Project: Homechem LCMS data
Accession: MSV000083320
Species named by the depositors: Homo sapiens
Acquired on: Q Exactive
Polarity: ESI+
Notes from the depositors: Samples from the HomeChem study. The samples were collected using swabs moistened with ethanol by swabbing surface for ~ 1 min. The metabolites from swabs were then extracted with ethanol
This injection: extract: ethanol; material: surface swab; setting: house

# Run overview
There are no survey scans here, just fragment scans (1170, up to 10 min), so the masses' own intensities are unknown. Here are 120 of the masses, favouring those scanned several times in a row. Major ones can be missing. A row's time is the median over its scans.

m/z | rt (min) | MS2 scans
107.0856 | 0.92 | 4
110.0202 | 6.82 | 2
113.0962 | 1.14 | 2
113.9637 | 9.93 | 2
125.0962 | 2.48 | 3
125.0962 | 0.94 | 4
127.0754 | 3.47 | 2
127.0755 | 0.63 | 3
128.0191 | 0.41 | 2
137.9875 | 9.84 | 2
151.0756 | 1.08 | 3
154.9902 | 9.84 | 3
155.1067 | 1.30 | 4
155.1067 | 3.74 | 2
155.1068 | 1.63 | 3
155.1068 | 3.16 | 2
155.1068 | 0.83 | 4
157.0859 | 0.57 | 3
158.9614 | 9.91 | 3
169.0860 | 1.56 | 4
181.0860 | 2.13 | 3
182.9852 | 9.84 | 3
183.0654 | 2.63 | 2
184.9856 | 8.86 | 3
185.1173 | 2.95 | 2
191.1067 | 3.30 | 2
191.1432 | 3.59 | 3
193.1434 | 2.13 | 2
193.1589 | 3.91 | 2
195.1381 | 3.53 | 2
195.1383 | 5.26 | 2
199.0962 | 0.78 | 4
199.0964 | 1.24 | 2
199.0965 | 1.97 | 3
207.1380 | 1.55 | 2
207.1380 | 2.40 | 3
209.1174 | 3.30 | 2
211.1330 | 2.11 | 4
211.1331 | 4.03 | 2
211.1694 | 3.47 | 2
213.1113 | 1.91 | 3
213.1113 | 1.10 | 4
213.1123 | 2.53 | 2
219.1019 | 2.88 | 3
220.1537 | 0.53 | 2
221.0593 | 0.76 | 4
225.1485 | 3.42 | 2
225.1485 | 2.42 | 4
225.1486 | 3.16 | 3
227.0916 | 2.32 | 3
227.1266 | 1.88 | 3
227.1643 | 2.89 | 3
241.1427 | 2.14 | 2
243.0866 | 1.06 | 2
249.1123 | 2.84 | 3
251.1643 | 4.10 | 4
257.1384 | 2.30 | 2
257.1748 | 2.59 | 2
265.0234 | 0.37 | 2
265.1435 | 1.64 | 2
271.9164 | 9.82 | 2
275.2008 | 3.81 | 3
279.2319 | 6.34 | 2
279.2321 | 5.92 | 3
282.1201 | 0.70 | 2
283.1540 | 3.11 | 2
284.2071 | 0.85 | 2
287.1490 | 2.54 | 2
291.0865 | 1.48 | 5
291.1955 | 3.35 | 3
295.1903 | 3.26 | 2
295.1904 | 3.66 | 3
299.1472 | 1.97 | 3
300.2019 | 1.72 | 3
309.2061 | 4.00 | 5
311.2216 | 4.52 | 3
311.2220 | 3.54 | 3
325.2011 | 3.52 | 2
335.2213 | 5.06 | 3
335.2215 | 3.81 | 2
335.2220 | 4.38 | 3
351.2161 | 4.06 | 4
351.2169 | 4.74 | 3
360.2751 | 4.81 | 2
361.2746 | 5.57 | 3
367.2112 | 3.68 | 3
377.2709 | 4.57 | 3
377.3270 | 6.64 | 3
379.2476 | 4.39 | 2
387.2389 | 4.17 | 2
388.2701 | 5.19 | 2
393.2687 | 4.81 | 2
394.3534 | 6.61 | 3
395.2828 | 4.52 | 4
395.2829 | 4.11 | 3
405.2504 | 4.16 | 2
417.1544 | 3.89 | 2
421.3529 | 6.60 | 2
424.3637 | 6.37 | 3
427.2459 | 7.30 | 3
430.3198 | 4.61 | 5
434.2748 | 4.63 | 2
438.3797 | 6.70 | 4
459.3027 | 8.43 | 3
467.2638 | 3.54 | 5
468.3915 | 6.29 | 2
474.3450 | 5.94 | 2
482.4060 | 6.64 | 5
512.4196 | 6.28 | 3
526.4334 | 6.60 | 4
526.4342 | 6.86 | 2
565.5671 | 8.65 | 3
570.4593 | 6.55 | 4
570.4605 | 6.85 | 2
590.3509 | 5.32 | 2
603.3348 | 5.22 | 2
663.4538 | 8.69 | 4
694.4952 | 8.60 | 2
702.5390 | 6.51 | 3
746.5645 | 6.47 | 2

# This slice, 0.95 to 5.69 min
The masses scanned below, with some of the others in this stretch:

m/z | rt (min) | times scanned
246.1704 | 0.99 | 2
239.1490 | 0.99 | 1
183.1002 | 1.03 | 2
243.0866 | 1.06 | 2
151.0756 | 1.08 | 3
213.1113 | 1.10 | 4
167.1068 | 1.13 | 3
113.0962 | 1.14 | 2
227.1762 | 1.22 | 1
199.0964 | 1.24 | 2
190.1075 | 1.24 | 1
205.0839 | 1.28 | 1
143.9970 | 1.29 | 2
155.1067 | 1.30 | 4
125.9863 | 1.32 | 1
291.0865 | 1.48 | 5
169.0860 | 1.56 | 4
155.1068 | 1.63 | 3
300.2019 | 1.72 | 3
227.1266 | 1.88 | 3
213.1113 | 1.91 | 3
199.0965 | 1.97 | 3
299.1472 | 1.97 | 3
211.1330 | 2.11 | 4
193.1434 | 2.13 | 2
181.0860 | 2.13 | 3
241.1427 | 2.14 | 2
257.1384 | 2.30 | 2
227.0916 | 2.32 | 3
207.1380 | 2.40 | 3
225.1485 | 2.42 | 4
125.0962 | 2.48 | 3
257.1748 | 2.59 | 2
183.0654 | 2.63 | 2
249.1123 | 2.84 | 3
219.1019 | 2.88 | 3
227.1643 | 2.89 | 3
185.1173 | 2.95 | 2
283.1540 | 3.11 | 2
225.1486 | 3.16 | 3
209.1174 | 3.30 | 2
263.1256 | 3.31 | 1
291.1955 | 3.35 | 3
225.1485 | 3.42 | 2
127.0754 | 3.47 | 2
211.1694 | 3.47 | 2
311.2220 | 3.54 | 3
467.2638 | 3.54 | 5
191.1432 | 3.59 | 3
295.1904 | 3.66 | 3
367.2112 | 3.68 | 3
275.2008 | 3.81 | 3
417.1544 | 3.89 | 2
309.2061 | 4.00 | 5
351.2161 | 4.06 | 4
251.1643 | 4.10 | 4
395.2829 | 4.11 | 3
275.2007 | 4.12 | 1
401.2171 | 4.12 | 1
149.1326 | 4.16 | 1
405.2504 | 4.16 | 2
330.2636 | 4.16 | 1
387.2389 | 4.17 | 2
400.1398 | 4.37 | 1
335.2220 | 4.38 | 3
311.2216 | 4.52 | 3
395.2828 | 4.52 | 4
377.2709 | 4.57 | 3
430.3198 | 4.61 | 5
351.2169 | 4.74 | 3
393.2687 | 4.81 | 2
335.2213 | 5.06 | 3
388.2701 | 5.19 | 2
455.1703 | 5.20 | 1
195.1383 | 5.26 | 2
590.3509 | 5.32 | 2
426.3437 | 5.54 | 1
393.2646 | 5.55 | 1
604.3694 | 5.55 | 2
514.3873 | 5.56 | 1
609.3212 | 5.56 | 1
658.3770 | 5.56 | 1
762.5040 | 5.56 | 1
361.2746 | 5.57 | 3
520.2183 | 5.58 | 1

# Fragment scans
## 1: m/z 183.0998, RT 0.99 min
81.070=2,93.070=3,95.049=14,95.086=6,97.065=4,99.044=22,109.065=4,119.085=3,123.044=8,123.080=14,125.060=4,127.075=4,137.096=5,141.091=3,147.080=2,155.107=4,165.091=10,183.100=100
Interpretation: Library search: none. Formula: undetermined. Low-mass fragments fit 155.107 C9H15O2+, 141.091 C8H13O2+, 137.096 C9H13O+, 127.075 C7H11O2+, 125.060 C7H9O2+, 123.080 C8H11O+, 123.044 C7H7O2+, 119.085 C9H11+, 109.065 C7H9O+, 99.044 C5H7O2+, 97.065 C6H9O+, 95.086 C7H11+, 95.049 C6H7O+, 93.070 C7H9+.

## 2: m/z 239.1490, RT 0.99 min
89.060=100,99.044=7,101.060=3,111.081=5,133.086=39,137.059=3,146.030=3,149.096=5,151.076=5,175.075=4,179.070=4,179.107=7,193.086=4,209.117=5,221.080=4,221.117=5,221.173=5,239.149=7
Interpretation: Tentatively pentaethylene glycol, OCCOCCOCCOCCOCCO (C10H22O6, [M+H]+). (p = 0.68).
Peak formulas, by exact mass: 89.060 = C4H9O2+; 99.044 = C5H7O2+; 111.081 = C7H11O+; 133.086 = C6H13O3+; 149.096 = C10H13O+; 151.076 = C9H11O2+; 239.149 = C10H23O6+ precursor
Chance of each structure for C10H22O6 [M+H]+: 68% pentaethylene glycol, OCCOCCOCCOCCOCCO; 32% something else

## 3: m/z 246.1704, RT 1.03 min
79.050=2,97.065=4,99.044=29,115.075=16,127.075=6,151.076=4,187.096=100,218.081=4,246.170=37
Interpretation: C12H24NO4+; most likely C12H24NO4 as [M]+. No structure assigned. (p = 0.90). Likely class: Organonitrogen compounds.
Peak formulas, by exact mass: 97.065 = C6H9O+; 99.044 = C5H7O2+; 115.075 = C6H11O2+; 127.075 = C7H11O2+; 187.096 = C9H15O4+ (loss of C3H9N); 246.170 = C12H24NO4+ precursor

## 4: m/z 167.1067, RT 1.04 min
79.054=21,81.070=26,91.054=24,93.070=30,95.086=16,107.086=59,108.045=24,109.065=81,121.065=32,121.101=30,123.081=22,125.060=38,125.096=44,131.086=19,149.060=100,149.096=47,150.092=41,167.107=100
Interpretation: C10H15O2+; most likely C10H14O2 as [M+H]+. No structure assigned. (p = 0.83).
Peak formulas, by exact mass: 79.054 = C6H7+ (loss of C4H8O2); 81.070 = C6H9+ (loss of C4H6O2); 91.054 = C7H7+ (loss of C3H8O2); 93.070 = C7H9+ (loss of C3H6O2); 95.086 = C7H11+ (loss of C3H4O2); 107.086 = C8H11+ (loss of C2H4O2); 109.065 = C7H9O+ (loss of C3H6O); 121.065 = C8H9O+ (loss of C2H6O); 121.101 = C9H13+ (loss of CH2O2); 123.081 = C8H11O+ (loss of C2H4O); 125.060 = C7H9O2+ (loss of C3H6); 125.096 = C8H13O+ (loss of C2H2O); 131.086 = C10H11+ (loss of 2 H2O); 149.096 = C10H13O+ (loss of H2O); 167.107 = C10H15O2+ precursor

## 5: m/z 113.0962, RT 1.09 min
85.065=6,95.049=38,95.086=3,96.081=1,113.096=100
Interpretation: C7H13O+; most likely C7H12O as [M+H]+. No structure assigned.

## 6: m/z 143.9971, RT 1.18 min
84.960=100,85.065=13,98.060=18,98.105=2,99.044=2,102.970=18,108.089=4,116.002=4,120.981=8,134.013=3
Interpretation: Probably not a sample metabolite as such: calcium adduct ion, CaC4H5N2Na+. (p = 0.80)

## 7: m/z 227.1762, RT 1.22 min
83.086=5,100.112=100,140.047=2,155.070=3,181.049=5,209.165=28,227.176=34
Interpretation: Tentatively 1,8-diazacyclotetradecane-2,7-dione, O=C1CCCCC(=O)NCCCCCCN1 (C12H22N2O2, [M+H]+). (p = 0.64).
Peak formulas, by exact mass: 83.086 = C6H11+; 100.112 = C6H14N+; 209.165 = C12H21N2O+ (loss of H2O); 227.176 = C12H23N2O2+ precursor
Chance of each structure for C12H22N2O2 [M+H]+: 64% 1,8-diazacyclotetradecane-2,7-dione, O=C1CCCCC(=O)NCCCCCCN1; 36% something else

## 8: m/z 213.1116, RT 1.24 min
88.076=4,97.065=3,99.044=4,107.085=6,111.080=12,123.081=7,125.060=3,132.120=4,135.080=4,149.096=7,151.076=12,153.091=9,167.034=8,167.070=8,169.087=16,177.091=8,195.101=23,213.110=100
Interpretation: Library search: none. Formula: undetermined. Mass differences fit H2O to 195.101, 2 H2O to 177.091, C2H6O to 167.070, C2H4O2 to 153.091. Low-mass fragments fit 169.087 C9H13O3+, 153.091 C9H13O2+, 151.076 C9H11O2+, 149.096 C10H13O+, 135.080 C9H11O+, 125.060 C7H9O2+, 123.081 C8H11O+, 111.080 C7H11O+, 107.085 C8H11+, 99.044 C5H7O2+, 97.065 C6H9O+, 88.076 C4H10NO+.

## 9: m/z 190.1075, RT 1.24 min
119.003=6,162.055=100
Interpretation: The ion is C8H16NO4+. This scan alone may not settle the call.

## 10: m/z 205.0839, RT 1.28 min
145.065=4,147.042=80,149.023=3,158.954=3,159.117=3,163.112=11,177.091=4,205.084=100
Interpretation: Ion formula probably C10H14NaO3+. (p = 0.73).
Peak formulas, by exact mass: 145.065 = C10H9O+; 147.042 = C7H8NaO2+ (loss of C3H6O); 205.084 = C10H14NaO3+ precursor
Chance of each structure for C10H14O3 [M+Na]+: 9% 2,2,6-trimethyl-7,7a-dihydro-3aH-1,3-benzodioxol-4-one, CC1=CC(=O)C2OC(C)(C)OC2C1; 7% 2,2-dimethyl-4,4a,8,8a-tetrahydro-1,3-benzodioxin-5-one, CC1(C)OCC2C(=O)C=CCC2O1; 6% 5-[(4S)-2,2-dimethyl-1,3-dioxolan-4-yl]penta-2,4-dienal, CC1(C)OCC(C=CC=CC=O)O1; 4% 2,2,3a-trimethyl-4,7a-dihydro-1,3-benzodioxol-5-one, CC1(C)OC2C=CC(=O)CC2(C)O1; 3% 2,2,7a-trimethyl-3a,4-dihydro-1,3-benzodioxol-5-one, CC1(C)OC2CC(=O)C=CC2(C)O1; 71% something else

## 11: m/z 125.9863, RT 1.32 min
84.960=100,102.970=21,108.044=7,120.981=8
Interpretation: Probably not a sample metabolite as such: calcium adduct ion, CaC3H4NO2+. (p = 0.65)

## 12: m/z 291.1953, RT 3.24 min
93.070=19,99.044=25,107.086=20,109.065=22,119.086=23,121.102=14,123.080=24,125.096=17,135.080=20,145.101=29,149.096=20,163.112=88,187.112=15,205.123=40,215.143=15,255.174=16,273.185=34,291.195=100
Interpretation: Level 3: related to the [M+H]+ ion of Isopetasol, CC(C)=C1CC2(C)C(=CC1=O)CCC(O)C2C, with +C3H4O (+56.0262 Da). (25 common, 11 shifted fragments) Likely C18H26O3, observed as [M+H]+. Treat the relationship as a lead only.
Peak formulas, by exact mass: 93.070 = C7H9+; 99.044 = C5H7O2+; 107.086 = C8H11+; 109.065 = C7H9O+; 119.086 = C9H11+; 121.102 = C9H13+; 123.080 = C8H11O+; 125.096 = C8H13O+; 135.080 = C9H11O+; 145.101 = C11H13+; 149.096 = C10H13O+; 163.112 = C11H15O+; 187.112 = C13H15O+; 205.123 = C13H17O2+ (loss of C5H10O); 215.143 = C15H19O+ (loss of C3H8O2); 255.174 = C18H23O+ (loss of 2 H2O); 273.185 = C18H25O2+ (loss of H2O); 291.195 = C18H27O3+ precursor

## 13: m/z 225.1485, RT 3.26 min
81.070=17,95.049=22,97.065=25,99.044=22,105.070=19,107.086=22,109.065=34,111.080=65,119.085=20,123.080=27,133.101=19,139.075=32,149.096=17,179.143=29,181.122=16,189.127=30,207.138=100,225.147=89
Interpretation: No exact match. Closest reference: 5-(6-Methyl-6-hydroxyheptyl)furan-2(5H)-one, CC(C)(O)CCCCCC1C=CC(=O)O1 ([M+H-H2O]+ 195.1380), shifted by +30.0106 (+CH2O). (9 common, 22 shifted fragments) That gives C13H21O3+. The scaffold is a hypothesis.
Peak formulas, by exact mass: 81.070 = C6H9+; 95.049 = C6H7O+; 97.065 = C6H9O+; 99.044 = C5H7O2+; 105.070 = C8H9+; 107.086 = C8H11+; 109.065 = C7H9O+; 111.080 = C7H11O+; 119.085 = C9H11+; 123.080 = C8H11O+; 133.101 = C10H13+ (loss of C3H8O3); 139.075 = C8H11O2+ (loss of C5H10O); 149.096 = C10H13O+ (loss of C3H8O2); 179.143 = C12H19O+ (loss of CH2O2); 189.127 = C13H17O+ (loss of 2 H2O); 207.138 = C13H19O2+ (loss of H2O); 225.147 = C13H21O3+ precursor

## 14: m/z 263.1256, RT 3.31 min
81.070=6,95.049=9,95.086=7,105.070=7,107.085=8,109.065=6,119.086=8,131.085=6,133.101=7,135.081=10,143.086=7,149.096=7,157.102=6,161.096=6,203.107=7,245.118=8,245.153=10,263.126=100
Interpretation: The ion is C13H20NaO4+. This ion alone may not settle the call. (p = 0.97).
Peak formulas, by exact mass: 81.070 = C6H9+; 95.049 = C6H7O+; 95.086 = C7H11+; 105.070 = C8H9+; 107.085 = C8H11+; 109.065 = C7H9O+; 119.086 = C9H11+; 131.085 = C10H11+; 133.101 = C10H13+; 135.081 = C9H11O+; 143.086 = C11H11+; 149.096 = C10H13O+; 157.102 = C12H13+; 161.096 = C11H13O+; 203.107 = C13H15O2+; 263.126 = C13H20NaO4+ precursor

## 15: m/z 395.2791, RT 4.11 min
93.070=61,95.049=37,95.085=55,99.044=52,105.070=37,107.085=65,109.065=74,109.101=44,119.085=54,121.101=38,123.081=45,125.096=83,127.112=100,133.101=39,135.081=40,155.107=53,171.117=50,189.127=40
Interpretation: Ion formula probably C23H39O5+. (p = 0.56).
Peak formulas, by exact mass: 93.070 = C7H9+; 95.049 = C6H7O+; 95.085 = C7H11+; 99.044 = C5H7O2+; 105.070 = C8H9+; 107.085 = C8H11+; 109.065 = C7H9O+; 109.101 = C8H13+; 119.085 = C9H11+; 121.101 = C9H13+; 123.081 = C8H11O+; 125.096 = C8H13O+; 127.112 = C8H15O+; 133.101 = C10H13+; 135.081 = C9H11O+; 155.107 = C9H15O2+; 171.117 = C13H15+; 189.127 = C13H17O+

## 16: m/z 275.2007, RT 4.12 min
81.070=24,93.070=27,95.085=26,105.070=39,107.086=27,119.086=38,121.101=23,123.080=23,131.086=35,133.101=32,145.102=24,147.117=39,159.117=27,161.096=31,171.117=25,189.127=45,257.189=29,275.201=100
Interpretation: The ion is C18H27O2+. (p = 1.00).
Peak formulas, by exact mass: 81.070 = C6H9+; 93.070 = C7H9+; 95.085 = C7H11+; 105.070 = C8H9+; 107.086 = C8H11+; 119.086 = C9H11+; 121.101 = C9H13+; 123.080 = C8H11O+; 131.086 = C10H11+; 133.101 = C10H13+; 145.102 = C11H13+; 147.117 = C11H15+; 159.117 = C12H15+; 161.096 = C11H13O+; 171.117 = C13H15+; 189.127 = C13H17O+ (loss of C5H10O); 257.189 = C18H25O+ (loss of H2O); 275.201 = C18H27O2+ precursor

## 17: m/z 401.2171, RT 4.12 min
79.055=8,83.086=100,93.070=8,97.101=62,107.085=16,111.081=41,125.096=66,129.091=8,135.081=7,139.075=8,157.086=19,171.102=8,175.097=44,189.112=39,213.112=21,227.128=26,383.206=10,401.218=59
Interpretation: Ion formula probably C20H33O8+. (p = 0.70).
Peak formulas, by exact mass: 79.055 = C6H7+; 83.086 = C6H11+; 93.070 = C7H9+; 97.101 = C7H13+; 107.085 = C8H11+; 111.081 = C7H11O+; 125.096 = C8H13O+; 129.091 = C7H13O2+; 135.081 = C9H11O+; 139.075 = C8H11O2+; 157.086 = C8H13O3+; 171.102 = C9H15O3+; 175.097 = C8H15O4+; 189.112 = C9H17O4+; 213.112 = C11H17O4+; 227.128 = C12H19O4+; 383.206 = C20H31O7+ (loss of H2O); 401.218 = C20H33O8+ precursor

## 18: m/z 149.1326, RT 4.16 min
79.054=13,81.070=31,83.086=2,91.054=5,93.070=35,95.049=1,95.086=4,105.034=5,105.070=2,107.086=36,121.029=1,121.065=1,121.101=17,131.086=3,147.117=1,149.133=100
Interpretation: The ion is C11H17+. (p = 1.00).
Peak formulas, by exact mass: 79.054 = C6H7+ (loss of C5H10); 81.070 = C6H9+ (loss of C5H8); 83.086 = C6H11+ (loss of C5H6); 91.054 = C7H7+ (loss of C4H10); 93.070 = C7H9+ (loss of C4H8); 95.086 = C7H11+ (loss of C4H6); 105.070 = C8H9+ (loss of C3H8); 107.086 = C8H11+ (loss of C3H6); 121.101 = C9H13+ (loss of C2H4); 149.133 = C11H17+ precursor

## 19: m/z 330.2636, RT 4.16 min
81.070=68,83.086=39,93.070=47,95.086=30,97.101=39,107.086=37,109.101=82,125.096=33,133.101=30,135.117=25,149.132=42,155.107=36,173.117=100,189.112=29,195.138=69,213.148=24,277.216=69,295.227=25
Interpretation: C18H36NO4+; most likely C18H32O4 as [M+NH4]+. No structure assigned. (p = 0.95).
Peak formulas, by exact mass: 81.070 = C6H9+; 83.086 = C6H11+; 93.070 = C7H9+; 95.086 = C7H11+; 97.101 = C7H13+; 107.086 = C8H11+; 109.101 = C8H13+; 125.096 = C8H13O+; 133.101 = C10H13+; 135.117 = C10H15+; 149.132 = C11H17+; 155.107 = C9H15O2+; 173.117 = C9H17O3+; 189.112 = C9H17O4+; 213.148 = C12H21O3+; 277.216 = C18H29O2+ (loss of 2 H2O + NH3); 295.227 = C18H31O3+ (loss of H2O + NH3)

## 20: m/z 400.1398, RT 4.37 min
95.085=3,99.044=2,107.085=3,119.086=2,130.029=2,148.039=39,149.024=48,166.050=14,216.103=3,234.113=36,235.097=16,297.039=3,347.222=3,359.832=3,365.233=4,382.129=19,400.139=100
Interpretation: C21H22NO7+; most likely C21H21NO7 as [M+H]+. No structure assigned. (p = 0.87).
Peak formulas, by exact mass: 95.085 = C7H11+; 99.044 = C5H7O2+; 107.085 = C8H11+; 119.086 = C9H11+; 148.039 = C8H6NO2+; 149.024 = C8H5O3+; 166.050 = C8H8NO3+; 216.103 = C13H14NO2+; 234.113 = C13H16NO3+; 235.097 = C13H15O4+; 297.039 = C16H9O6+; 382.129 = C21H20NO6+ (loss of H2O); 400.139 = C21H22NO7+ precursor

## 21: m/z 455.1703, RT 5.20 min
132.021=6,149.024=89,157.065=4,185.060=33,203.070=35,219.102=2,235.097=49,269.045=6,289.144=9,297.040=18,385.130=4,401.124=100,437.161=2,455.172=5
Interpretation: C25H27O8+; most likely C25H26O8 as [M+H]+. No structure assigned. (p = 0.78).
Peak formulas, by exact mass: 149.024 = C8H5O3+; 185.060 = C12H9O2+; 203.070 = C12H11O3+; 235.097 = C13H15O4+; 269.045 = C15H9O5+; 289.144 = C17H21O4+; 297.040 = C16H9O6+; 385.130 = C21H21O7+ (loss of C4H6O); 401.124 = C21H21O8+ (loss of C4H6); 455.172 = C25H27O8+ precursor
Chance of each structure for C25H26O8 [M+H]+: 16% O=C1OCCCCCOC(=O)c2ccc(cc2)C(=O)OCCCCOC(=O)c2ccc1cc2 (in silico); 84% something else

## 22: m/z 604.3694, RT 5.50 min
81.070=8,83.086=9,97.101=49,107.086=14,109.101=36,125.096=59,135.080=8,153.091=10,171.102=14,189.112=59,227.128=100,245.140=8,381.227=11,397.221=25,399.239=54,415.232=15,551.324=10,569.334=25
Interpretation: Ion formula probably C30H54NO11+.
Peak formulas, by exact mass: 81.070 = C6H9+; 83.086 = C6H11+; 97.101 = C7H13+; 107.086 = C8H11+; 109.101 = C8H13+; 125.096 = C8H13O+; 135.080 = C9H11O+; 153.091 = C9H13O2+; 171.102 = C9H15O3+; 189.112 = C9H17O4+; 227.128 = C12H19O4+; 381.227 = C21H33O6+; 397.221 = C21H33O7+; 399.239 = C21H35O7+; 415.232 = C21H35O8+; 569.334 = C30H49O10+ (loss of H2O + NH3)

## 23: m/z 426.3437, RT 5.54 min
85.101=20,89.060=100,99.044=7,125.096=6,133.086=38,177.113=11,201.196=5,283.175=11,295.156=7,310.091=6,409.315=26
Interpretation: Tentatively CCCCCCCCCOCCOCCOCCOCCOCCOCCO (C21H44O7, [M+NH4]+). (p = 0.63). Likely class: Organooxygen compounds.
Peak formulas, by exact mass: 85.101 = C6H13+; 89.060 = C4H9O2+; 99.044 = C5H7O2+; 125.096 = C8H13O+; 133.086 = C6H13O3+; 283.175 = C12H27O7+; 409.315 = C21H45O7+ (loss of NH3)
Chance of each structure for C21H44O7 [M+NH4]+: 63% CCCCCCCCCOCCOCCOCCOCCOCCOCCO; 37% something else

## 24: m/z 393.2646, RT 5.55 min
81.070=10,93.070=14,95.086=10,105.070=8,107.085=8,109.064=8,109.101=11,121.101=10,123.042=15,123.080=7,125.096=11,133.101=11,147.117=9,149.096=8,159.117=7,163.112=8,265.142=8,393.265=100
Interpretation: Ion formula probably C23H37O5+. This scan alone may not settle the call. (p = 0.85).
Peak formulas, by exact mass: 81.070 = C6H9+; 93.070 = C7H9+; 95.086 = C7H11+; 105.070 = C8H9+; 107.085 = C8H11+; 109.064 = C7H9O+; 109.101 = C8H13+; 121.101 = C9H13+; 123.080 = C8H11O+; 125.096 = C8H13O+; 133.101 = C10H13+; 147.117 = C11H15+; 149.096 = C10H13O+; 159.117 = C12H15+; 163.112 = C11H15O+; 393.265 = C23H37O5+ precursor

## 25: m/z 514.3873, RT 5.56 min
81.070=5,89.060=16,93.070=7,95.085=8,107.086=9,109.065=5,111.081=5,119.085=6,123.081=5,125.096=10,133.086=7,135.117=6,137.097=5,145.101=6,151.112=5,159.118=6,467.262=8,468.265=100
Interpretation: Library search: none. Formula: undetermined. Low-mass fragments fit 151.112 C10H15O+, 145.101 C11H13+, 135.117 C10H15+, 133.086 C6H13O3+, 125.096 C8H13O+, 123.081 C8H11O+, 119.085 C9H11+, 111.081 C7H11O+, 109.065 C7H9O+, 107.086 C8H11+, 95.085 C7H11+, 93.070 C7H9+, 89.060 C4H9O2+.

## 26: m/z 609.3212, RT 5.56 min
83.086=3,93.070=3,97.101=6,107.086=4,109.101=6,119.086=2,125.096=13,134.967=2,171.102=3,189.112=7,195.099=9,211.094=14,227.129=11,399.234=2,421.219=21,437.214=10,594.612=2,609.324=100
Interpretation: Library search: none. Formula: undetermined. Low-mass fragments fit 171.102 C9H15O3+, 125.096 C8H13O+, 119.086 C9H11+, 109.101 C8H13+, 107.086 C8H11+, 97.101 C7H13+, 93.070 C7H9+, 83.086 C6H11+.

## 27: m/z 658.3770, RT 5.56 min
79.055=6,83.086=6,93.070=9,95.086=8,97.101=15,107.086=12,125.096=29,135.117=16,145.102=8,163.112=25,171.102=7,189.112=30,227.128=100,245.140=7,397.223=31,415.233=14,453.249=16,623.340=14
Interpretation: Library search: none. Formula: undetermined. Mass differences fit H2O + NH3 to 623.340. Low-mass fragments fit 171.102 C9H15O3+, 163.112 C11H15O+, 135.117 C10H15+, 125.096 C8H13O+, 107.086 C8H11+, 97.101 C7H13+, 95.086 C7H11+, 93.070 C7H9+, 83.086 C6H11+, 79.055 C6H7+.

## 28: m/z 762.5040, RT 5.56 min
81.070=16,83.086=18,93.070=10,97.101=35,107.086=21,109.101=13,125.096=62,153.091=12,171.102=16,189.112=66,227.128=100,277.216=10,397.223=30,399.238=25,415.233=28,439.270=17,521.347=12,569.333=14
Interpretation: C39H72NO13+; most likely C39H68O13 as [M+NH4]+. No structure assigned. (p = 0.74).
Peak formulas, by exact mass: 81.070 = C6H9+; 83.086 = C6H11+; 93.070 = C7H9+; 97.101 = C7H13+; 107.086 = C8H11+; 109.101 = C8H13+; 125.096 = C8H13O+; 153.091 = C9H13O2+; 171.102 = C9H15O3+; 189.112 = C9H17O4+; 227.128 = C12H19O4+; 277.216 = C18H29O2+; 397.223 = C21H33O7+; 399.238 = C21H35O7+; 415.233 = C21H35O8+; 439.270 = C24H39O7+

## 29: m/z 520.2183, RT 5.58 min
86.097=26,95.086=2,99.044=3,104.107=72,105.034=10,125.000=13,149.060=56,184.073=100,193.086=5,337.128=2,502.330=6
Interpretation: Precursor ion composition C26H34NO10+; no structure assigned.
Peak formulas, by exact mass: 105.034 = C7H5O+; 149.060 = C9H9O2+; 193.086 = C11H13O3+

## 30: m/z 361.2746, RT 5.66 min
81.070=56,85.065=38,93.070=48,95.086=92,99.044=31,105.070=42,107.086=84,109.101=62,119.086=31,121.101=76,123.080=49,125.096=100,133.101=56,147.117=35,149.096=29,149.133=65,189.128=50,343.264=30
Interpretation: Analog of FA 20:4; mass difference +56.0262, +C3H4O. 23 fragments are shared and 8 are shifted. So [M+H]+ of C23H36O3. The link is tentative.
Peak formulas, by exact mass: 81.070 = C6H9+; 93.070 = C7H9+; 95.086 = C7H11+; 105.070 = C8H9+; 107.086 = C8H11+; 109.101 = C8H13+; 119.086 = C9H11+; 121.101 = C9H13+; 123.080 = C8H11O+; 125.096 = C8H13O+; 133.101 = C10H13+; 147.117 = C11H15+; 149.096 = C10H13O+; 149.133 = C11H17+; 189.128 = C13H17O+; 343.264 = C23H35O2+ (loss of H2O)

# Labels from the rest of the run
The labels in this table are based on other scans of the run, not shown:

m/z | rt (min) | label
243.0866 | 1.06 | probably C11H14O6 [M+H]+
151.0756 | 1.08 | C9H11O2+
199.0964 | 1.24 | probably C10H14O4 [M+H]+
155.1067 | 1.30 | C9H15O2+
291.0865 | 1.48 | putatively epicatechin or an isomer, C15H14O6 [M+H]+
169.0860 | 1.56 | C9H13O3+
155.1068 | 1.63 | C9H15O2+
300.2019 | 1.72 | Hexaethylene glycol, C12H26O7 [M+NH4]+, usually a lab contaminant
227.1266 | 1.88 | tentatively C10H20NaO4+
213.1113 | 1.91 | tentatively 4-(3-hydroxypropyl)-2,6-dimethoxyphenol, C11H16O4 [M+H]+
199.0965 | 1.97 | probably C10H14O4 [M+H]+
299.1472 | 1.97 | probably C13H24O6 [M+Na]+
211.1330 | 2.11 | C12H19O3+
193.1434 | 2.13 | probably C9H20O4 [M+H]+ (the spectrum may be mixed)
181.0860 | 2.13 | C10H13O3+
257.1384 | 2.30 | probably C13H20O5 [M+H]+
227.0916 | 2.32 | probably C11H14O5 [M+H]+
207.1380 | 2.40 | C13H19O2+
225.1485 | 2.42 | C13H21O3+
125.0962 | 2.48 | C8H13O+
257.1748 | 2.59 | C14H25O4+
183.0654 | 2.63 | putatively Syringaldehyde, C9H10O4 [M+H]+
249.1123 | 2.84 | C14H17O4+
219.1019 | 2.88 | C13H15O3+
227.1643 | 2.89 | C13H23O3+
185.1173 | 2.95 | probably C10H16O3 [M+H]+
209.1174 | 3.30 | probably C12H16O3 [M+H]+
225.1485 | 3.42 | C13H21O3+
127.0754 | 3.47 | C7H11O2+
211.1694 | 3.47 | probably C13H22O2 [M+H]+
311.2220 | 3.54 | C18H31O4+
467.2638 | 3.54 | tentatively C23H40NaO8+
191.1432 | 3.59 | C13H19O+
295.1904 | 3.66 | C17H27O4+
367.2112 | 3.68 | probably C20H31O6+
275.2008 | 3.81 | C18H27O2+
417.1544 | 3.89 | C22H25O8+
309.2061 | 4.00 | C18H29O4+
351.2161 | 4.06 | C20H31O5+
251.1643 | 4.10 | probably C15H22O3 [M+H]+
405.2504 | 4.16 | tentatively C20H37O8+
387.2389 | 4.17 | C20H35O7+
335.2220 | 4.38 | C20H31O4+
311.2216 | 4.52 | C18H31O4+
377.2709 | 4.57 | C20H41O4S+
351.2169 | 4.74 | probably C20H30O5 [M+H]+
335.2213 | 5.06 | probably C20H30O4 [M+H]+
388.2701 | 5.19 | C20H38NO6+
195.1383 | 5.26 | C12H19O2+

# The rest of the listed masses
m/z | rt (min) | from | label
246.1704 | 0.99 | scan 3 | probably C12H24NO4 [M]+
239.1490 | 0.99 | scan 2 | tentatively pentaethylene glycol, C10H22O6 [M+H]+, usually a lab contaminant
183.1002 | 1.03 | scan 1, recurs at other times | not assigned (perhaps background, or a peak's tail)
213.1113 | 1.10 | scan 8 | not assigned
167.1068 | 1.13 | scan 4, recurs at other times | probably C10H14O2 [M+H]+ (perhaps background, or a peak's tail)
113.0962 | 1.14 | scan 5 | probably C7H12O [M+H]+
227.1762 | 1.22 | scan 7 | tentatively 1,8-diazacyclotetradecane-2,7-dione, C12H22N2O2 [M+H]+, usually a lab contaminant
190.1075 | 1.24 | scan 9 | probably C8H16NO4+
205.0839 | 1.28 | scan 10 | tentatively C10H14NaO3+
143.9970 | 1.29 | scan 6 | probably a calcium adduct ion
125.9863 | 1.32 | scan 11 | probably a calcium adduct ion
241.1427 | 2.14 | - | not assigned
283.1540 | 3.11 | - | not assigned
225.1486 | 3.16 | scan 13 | C13H21O3+
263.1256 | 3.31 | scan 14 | probably C13H20NaO4+
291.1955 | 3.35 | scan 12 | probably C18H26O3 [M+H]+
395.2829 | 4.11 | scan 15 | tentatively C23H39O5+
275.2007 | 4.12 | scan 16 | C18H27O2+
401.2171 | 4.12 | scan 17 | tentatively C20H33O8+
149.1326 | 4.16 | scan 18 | C11H17+
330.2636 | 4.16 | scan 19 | probably C18H32O4 [M+NH4]+
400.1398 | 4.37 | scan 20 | probably C21H21NO7 [M+H]+
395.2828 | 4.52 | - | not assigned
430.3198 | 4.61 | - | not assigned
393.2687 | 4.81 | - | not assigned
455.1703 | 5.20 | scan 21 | probably C25H26O8 [M+H]+
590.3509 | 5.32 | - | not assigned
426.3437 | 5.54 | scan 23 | tentatively CCCCCCCCCOCCOCCOCCOCCOCCOCCO, C21H44O7 [M+NH4]+, usually a lab contaminant
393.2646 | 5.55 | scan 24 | tentatively C23H37O5+
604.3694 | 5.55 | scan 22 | tentatively C30H54NO11+
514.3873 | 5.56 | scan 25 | not assigned
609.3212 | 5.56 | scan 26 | not assigned
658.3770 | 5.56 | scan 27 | not assigned
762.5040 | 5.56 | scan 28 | probably C39H68O13 [M+NH4]+
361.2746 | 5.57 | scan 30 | probably C23H36O3 [M+H]+
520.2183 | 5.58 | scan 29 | C26H34NO10+